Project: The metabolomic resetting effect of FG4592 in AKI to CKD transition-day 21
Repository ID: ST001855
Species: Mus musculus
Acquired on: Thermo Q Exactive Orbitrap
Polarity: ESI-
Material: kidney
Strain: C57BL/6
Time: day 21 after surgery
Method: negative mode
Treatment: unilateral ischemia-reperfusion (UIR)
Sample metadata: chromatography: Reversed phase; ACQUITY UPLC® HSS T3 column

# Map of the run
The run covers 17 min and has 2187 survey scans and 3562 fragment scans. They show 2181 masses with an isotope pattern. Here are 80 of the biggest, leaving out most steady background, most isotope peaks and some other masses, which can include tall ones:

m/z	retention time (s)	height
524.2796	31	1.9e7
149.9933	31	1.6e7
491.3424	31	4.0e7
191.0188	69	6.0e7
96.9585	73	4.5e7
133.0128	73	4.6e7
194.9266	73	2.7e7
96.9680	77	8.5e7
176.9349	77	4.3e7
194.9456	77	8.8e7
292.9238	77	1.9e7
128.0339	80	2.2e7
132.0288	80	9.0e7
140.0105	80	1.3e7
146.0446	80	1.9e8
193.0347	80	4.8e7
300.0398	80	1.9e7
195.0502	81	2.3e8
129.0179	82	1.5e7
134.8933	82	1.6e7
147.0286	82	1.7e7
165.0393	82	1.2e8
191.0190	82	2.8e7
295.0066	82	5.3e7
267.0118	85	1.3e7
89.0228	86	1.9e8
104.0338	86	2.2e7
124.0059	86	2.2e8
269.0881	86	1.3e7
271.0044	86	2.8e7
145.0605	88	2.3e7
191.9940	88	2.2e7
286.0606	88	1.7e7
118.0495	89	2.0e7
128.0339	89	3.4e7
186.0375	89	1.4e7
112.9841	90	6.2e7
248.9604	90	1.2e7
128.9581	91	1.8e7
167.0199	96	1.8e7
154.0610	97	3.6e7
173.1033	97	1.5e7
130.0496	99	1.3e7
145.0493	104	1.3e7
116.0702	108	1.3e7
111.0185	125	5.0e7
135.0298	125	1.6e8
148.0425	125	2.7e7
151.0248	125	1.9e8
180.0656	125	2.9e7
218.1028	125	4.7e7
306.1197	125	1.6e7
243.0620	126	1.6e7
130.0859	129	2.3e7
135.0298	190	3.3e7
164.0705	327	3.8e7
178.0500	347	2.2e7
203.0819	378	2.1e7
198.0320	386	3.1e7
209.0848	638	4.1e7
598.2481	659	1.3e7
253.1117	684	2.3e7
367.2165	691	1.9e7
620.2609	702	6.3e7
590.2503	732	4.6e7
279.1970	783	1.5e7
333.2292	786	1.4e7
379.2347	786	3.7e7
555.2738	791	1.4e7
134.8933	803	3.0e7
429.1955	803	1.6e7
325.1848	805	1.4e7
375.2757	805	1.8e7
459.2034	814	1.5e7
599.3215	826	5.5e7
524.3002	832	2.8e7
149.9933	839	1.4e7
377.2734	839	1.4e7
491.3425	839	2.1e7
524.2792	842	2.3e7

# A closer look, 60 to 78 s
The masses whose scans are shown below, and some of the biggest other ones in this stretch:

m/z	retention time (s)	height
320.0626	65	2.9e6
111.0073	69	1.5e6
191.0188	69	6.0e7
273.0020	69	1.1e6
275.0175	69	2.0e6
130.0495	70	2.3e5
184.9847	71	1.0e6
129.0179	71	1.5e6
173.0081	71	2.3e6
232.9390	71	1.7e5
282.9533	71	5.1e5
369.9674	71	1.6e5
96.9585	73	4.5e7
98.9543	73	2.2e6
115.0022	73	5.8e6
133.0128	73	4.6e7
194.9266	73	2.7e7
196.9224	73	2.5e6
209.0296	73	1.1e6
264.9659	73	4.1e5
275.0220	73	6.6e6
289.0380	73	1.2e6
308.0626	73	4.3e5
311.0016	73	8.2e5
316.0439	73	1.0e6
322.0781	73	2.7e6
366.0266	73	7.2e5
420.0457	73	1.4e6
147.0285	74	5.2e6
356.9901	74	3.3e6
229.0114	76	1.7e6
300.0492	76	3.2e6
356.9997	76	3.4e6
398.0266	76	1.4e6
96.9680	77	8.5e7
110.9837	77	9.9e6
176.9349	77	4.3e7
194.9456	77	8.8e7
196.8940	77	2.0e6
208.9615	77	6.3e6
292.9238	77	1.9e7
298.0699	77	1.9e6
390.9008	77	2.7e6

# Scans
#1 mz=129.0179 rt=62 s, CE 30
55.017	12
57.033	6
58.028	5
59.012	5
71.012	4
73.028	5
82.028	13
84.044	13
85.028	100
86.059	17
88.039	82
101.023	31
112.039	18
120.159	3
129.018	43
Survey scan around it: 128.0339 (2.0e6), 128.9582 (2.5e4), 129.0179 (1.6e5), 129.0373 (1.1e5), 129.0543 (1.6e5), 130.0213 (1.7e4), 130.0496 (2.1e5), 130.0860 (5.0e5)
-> Composition C5H5O4-; not identified further. This ion alone may not settle the call.
Assigned peaks: m/z 129.018 precursor; m/z 101.023 C4H5O3- loss of CO; m/z 85.028 C4H5O2- loss of CO2; m/z 73.028 C3H5O2- loss of C2O2; m/z 71.012 C3H3O2- loss of C2H2O2; m/z 59.012 C2H3O2- loss of C3H2O2; m/z 57.033 C3H5O- loss of C2O3; m/z 55.017 C3H3O- loss of C2H2O3

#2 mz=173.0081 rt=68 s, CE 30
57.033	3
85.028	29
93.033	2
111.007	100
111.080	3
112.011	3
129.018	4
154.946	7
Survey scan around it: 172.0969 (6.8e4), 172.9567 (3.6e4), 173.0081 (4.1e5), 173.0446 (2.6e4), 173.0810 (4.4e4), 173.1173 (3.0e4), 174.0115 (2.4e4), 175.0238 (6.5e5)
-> C6H5O6-; most likely C6H6O6 as [M-H]-. No structure assigned.
Assigned peaks: m/z 129.018 C5H5O4- loss of CO2; m/z 111.007 C5H3O3- loss of CH2O3; m/z 85.028 C4H5O2- loss of C2O4

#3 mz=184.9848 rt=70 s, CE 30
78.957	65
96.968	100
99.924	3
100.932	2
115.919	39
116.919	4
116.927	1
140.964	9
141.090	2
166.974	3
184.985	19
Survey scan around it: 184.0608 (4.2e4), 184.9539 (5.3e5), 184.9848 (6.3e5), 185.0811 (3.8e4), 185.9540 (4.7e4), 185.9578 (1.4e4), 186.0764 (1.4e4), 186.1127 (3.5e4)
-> [M-H]- of C3H7O7P; best candidate, uncertain: 3-phosphoglyceric acid, O=C(O)C(O)COP(=O)(O)O.
Assigned peaks: m/z 184.985 precursor; m/z 96.968 H2O4P- loss of C3H4O3; m/z 78.957 O3P- loss of C3H6O4
Chance of each structure for C3H7O7P [M-H]-: 3-phosphoglyceric acid, O=C(O)C(O)COP(=O)(O)O, p=0.57; 2-phosphoglyceric acid, O=C(O)C(CO)OP(=O)(O)O, p=0.22; phosphono 2,3-dihydroxypropanoate, O=C(OP(=O)(O)O)C(O)CO, p=0.03; something else, p=0.18

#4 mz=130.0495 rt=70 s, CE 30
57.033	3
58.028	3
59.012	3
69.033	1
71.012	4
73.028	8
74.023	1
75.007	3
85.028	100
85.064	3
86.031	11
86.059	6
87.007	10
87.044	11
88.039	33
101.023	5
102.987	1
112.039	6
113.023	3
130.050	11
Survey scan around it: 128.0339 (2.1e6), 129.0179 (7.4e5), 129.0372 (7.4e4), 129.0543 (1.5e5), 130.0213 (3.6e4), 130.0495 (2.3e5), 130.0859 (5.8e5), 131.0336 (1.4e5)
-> C5H8NO3-; most likely C5H9NO3 as [M-H]-. No structure assigned. The spectrum may be mixed.
Assigned peaks: m/z 130.050 precursor; m/z 112.039 C5H6NO2- loss of H2O; m/z 101.023 C4H5O3- loss of CH3N; m/z 88.039 C3H6NO2- loss of C2H2O; m/z 87.044 C4H7O2- loss of HNCO; m/z 87.007 C3H3O3- loss of C2H5N; m/z 86.059 C4H8NO- loss of CO2; m/z 85.028 C4H5O2- loss of CH3NO; m/z 73.028 C3H5O2- loss of C2H3NO

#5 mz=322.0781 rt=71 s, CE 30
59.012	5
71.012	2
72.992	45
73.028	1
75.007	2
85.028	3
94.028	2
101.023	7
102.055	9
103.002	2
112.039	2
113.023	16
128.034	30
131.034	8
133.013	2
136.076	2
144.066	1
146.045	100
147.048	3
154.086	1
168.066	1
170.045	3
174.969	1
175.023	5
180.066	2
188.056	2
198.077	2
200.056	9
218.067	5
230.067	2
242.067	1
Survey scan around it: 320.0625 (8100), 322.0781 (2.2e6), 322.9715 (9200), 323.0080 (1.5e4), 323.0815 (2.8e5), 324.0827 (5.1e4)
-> C11H16NO10-; most likely C10H15NO8 as [M+HCOO]-. No structure assigned. This ion alone may not settle the call.
Assigned peaks: m/z 218.067 C8H12NO6- loss of C3H4O4; m/z 200.056 C8H10NO5- loss of C3H6O5; m/z 175.023 C6H7O6- loss of C5H9NO4; m/z 146.045 C5H8NO4- loss of C6H8O6; m/z 131.034 C5H7O4- loss of C6H9NO6; m/z 128.034 C5H6NO3- loss of C6H10O7; m/z 113.023 C5H5O3-; m/z 102.055 C4H8NO2-; m/z 101.023 C4H5O3-; m/z 72.992 C2HO3-; m/z 59.012 C2H3O2-

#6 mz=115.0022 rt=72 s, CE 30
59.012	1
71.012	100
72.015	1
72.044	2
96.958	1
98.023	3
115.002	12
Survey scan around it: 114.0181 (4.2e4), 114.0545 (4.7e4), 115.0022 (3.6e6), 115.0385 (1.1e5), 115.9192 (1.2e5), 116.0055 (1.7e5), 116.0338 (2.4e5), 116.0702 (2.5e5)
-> C4H3O4-; most likely C4H4O4 as [M-H]-. No structure assigned. This scan alone may not settle the call.
Assigned peaks: m/z 115.002 precursor; m/z 71.012 C3H3O2- loss of CO2
Chance of each structure for C4H4O4 [M-H]-: Fumaric acid, O=C(O)C=CC(=O)O, p=0.29; 3-hydroxy-4-oxobut-2-enoic acid, O=CC(O)=CC(=O)O, p=0.06; 2-oxooxetane-3-carboxylic acid, O=C(O)C1COC1=O, p=0.03; something else, p=0.62

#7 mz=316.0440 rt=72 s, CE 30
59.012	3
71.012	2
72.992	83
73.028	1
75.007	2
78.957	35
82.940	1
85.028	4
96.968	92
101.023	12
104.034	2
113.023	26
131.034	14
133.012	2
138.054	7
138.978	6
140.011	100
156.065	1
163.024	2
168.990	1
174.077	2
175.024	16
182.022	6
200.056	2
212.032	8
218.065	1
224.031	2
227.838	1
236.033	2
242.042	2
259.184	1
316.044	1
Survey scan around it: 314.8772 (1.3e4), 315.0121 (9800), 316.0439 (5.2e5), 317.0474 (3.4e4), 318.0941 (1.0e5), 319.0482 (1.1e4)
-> Neutral losses: C2H8NO4P to 175.024, C6H8O6 to 140.011. Formula candidates: C8H15NO10P- 0.74. Top candidate: [M-H]- of C8H16NO10P. If C8H15NO10P-: fragment formulas: 212.032 C5H11NO6P-, 182.022 C4H9NO5P-, 175.024 C6H7O6-, 140.011 C2H7NO4P-, 138.978 C2H4O5P-, 138.054 C7H8NO2-, 131.034 C5H7O4-, 113.023 C5H5O3-, 101.023 C4H5O3-, 96.968 H2O4P-, 85.028 C4H5O2-, 78.957 O3P-, 72.992 C2HO3-. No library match.

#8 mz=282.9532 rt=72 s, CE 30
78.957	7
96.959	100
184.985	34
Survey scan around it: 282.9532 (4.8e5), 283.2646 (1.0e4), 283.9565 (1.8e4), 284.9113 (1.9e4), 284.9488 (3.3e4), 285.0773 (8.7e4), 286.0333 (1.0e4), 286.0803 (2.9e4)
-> Reads as inorganic or metal-containing ion.

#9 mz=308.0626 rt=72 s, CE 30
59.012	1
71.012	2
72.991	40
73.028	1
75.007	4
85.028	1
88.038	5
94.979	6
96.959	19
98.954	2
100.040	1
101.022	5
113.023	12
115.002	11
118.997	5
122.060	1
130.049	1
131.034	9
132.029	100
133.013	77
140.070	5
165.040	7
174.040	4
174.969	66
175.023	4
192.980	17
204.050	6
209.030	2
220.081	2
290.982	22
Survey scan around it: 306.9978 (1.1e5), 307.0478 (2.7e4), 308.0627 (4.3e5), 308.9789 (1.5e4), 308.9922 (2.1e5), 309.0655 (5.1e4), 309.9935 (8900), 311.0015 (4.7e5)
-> Neutral losses: C6H8O6 to 132.029. Fragments with one fitting formula: 115.002 C4H3O4-, 72.991 C2HO3-. Formula candidates: C7H20NO8P2- 0.09. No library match.

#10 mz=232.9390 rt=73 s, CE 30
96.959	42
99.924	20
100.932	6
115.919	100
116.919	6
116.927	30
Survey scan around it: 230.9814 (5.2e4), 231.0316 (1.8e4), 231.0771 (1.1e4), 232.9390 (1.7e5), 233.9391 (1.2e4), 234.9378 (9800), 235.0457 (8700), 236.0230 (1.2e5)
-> Reads as inorganic or metal-containing ion.

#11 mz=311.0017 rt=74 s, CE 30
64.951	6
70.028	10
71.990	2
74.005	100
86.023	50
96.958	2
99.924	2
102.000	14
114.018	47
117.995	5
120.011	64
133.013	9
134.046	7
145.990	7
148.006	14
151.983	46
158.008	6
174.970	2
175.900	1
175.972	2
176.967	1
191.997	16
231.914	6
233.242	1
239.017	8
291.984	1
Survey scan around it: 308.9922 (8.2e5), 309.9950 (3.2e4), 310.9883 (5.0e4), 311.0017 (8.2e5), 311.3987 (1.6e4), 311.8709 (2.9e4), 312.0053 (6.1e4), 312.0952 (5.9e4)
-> [M-H]- of C8H12N2O7S2; best candidate, uncertain: NC(CSSCC(NC(=O)C(=O)O)C(=O)O)C(=O)O.
Assigned peaks: m/z 191.997 C5H6NO5S- loss of C3H5NO2S; m/z 148.006 C4H6NO3S- loss of C4H5NO4S; m/z 145.990 C4H4NO3S- loss of C4H7NO4S; m/z 134.046 C4H8NO4- loss of C4H3NO3S2; m/z 120.011 C3H6NO2S- loss of C5H5NO5S; m/z 117.995 C3H4NO2S- loss of C5H7NO5S; m/z 114.018 C4H4NO3- loss of C4H7NO4S2; m/z 102.000 C3H4NOS-; m/z 86.023 C3H4NO2-; m/z 74.005 C2H4NS-; m/z 70.028 C3H4NO-; m/z 64.951 HS2-
Chance of each structure for C8H12N2O7S2 [M-H]-: NC(CSSCC(NC(=O)C(=O)O)C(=O)O)C(=O)O, p=0.52; NC(CSSCC(N)C(=O)OC(=O)O)C(=O)OC=O, p=0.04; NC(CSSC(C(=O)C(=O)O)C(N)C(=O)O)C(=O)O (in silico), p=0.03; something else, p=0.41

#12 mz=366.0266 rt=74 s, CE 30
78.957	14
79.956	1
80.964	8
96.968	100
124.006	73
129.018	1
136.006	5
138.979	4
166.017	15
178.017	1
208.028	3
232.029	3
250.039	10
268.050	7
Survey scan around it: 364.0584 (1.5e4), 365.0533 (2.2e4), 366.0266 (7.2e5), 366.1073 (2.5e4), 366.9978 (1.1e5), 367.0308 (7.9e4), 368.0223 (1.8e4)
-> C8H17NO11PS-; most likely C8H18NO11PS as [M-H]-. No structure assigned.
Assigned peaks: m/z 268.050 C8H14NO7S- loss of H3PO4; m/z 166.017 C4H8NO4S-; m/z 138.979 C2H4O5P-; m/z 136.006 C3H6NO3S-; m/z 124.006 C2H6NO3S-; m/z 96.968 H2O4P-; m/z 80.964 HO3S-; m/z 78.957 O3P-
Chance of each structure for C8H18NO11PS [M-H]-: O=C(CNCCS(=O)(=O)O)C(O)C(O)C(O)COP(=O)(O)O (in silico), p=0.06; O=P(O)(O)OCC1OC(O)C(NCCS(=O)(=O)O)C(O)C1O (in silico), p=0.05; O=P(O)(O)OCC1OC(O)(CNCCS(=O)(=O)O)C(O)C1O (in silico), p=0.04; something else, p=0.85

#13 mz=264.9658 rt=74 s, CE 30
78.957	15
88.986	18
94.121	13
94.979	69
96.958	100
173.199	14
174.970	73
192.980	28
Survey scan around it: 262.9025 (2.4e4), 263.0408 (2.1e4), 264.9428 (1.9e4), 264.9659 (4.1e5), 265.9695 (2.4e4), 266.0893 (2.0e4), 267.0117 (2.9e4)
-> Reads as inorganic or metal-containing ion.

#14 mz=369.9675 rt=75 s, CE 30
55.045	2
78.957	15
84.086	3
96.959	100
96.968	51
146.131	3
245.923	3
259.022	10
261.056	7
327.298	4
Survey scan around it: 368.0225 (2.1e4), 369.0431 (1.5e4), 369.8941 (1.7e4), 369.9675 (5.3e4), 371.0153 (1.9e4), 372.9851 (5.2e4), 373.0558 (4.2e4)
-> Reads as inorganic or metal-containing ion.

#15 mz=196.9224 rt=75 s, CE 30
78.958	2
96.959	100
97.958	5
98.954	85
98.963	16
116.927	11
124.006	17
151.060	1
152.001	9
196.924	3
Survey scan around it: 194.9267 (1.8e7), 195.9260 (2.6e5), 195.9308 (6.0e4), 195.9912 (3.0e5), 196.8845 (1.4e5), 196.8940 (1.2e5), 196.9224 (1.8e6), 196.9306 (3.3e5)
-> Reads as inorganic or metal-containing ion.

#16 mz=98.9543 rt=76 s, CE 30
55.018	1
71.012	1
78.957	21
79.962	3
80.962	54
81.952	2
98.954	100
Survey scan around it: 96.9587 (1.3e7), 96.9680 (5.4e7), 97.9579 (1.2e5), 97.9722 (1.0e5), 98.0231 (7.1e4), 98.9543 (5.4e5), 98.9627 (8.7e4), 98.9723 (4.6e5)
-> Reads as inorganic or metal-containing ion. The spectrum may be mixed.

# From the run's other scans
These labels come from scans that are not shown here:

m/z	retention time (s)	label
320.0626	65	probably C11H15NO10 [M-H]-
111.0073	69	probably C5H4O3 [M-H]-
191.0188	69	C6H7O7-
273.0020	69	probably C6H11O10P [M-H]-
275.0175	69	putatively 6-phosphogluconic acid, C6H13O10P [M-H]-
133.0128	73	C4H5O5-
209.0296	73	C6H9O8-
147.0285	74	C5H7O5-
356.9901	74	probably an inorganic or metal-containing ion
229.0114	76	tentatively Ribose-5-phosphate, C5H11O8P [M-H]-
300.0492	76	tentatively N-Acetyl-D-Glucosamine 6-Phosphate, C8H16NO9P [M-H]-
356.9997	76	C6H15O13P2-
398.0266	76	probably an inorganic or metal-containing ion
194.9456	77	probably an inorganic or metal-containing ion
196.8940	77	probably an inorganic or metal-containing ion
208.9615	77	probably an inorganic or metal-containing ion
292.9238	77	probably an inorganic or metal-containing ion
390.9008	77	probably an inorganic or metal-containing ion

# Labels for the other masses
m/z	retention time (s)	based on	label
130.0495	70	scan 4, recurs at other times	probably C5H9NO3 [M-H]- (the spectrum may be mixed) (perhaps background, or a peak's tail)
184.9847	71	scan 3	tentatively 3-phosphoglyceric acid, C3H7O7P [M-H]-
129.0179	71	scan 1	probably C5H5O4-
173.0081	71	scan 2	probably C6H6O6 [M-H]-
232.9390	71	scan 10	probably an inorganic or metal-containing ion
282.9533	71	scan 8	probably an inorganic or metal-containing ion
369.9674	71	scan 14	probably an inorganic or metal-containing ion
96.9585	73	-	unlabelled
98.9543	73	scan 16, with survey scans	probably an isotope peak of 96.9585
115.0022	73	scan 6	probably C4H4O4 [M-H]-
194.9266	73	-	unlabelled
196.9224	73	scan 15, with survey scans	probably an isotope peak of 194.9266
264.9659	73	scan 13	probably an inorganic or metal-containing ion
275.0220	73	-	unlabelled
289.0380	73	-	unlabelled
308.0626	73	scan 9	unlabelled
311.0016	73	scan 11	tentatively NC(CSSCC(NC(=O)C(=O)O)C(=O)O)C(=O)O, C8H12N2O7S2 [M-H]-
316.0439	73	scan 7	unlabelled
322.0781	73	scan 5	probably C10H15NO8 [M+HCOO]-
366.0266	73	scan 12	probably C8H18NO11PS [M-H]-
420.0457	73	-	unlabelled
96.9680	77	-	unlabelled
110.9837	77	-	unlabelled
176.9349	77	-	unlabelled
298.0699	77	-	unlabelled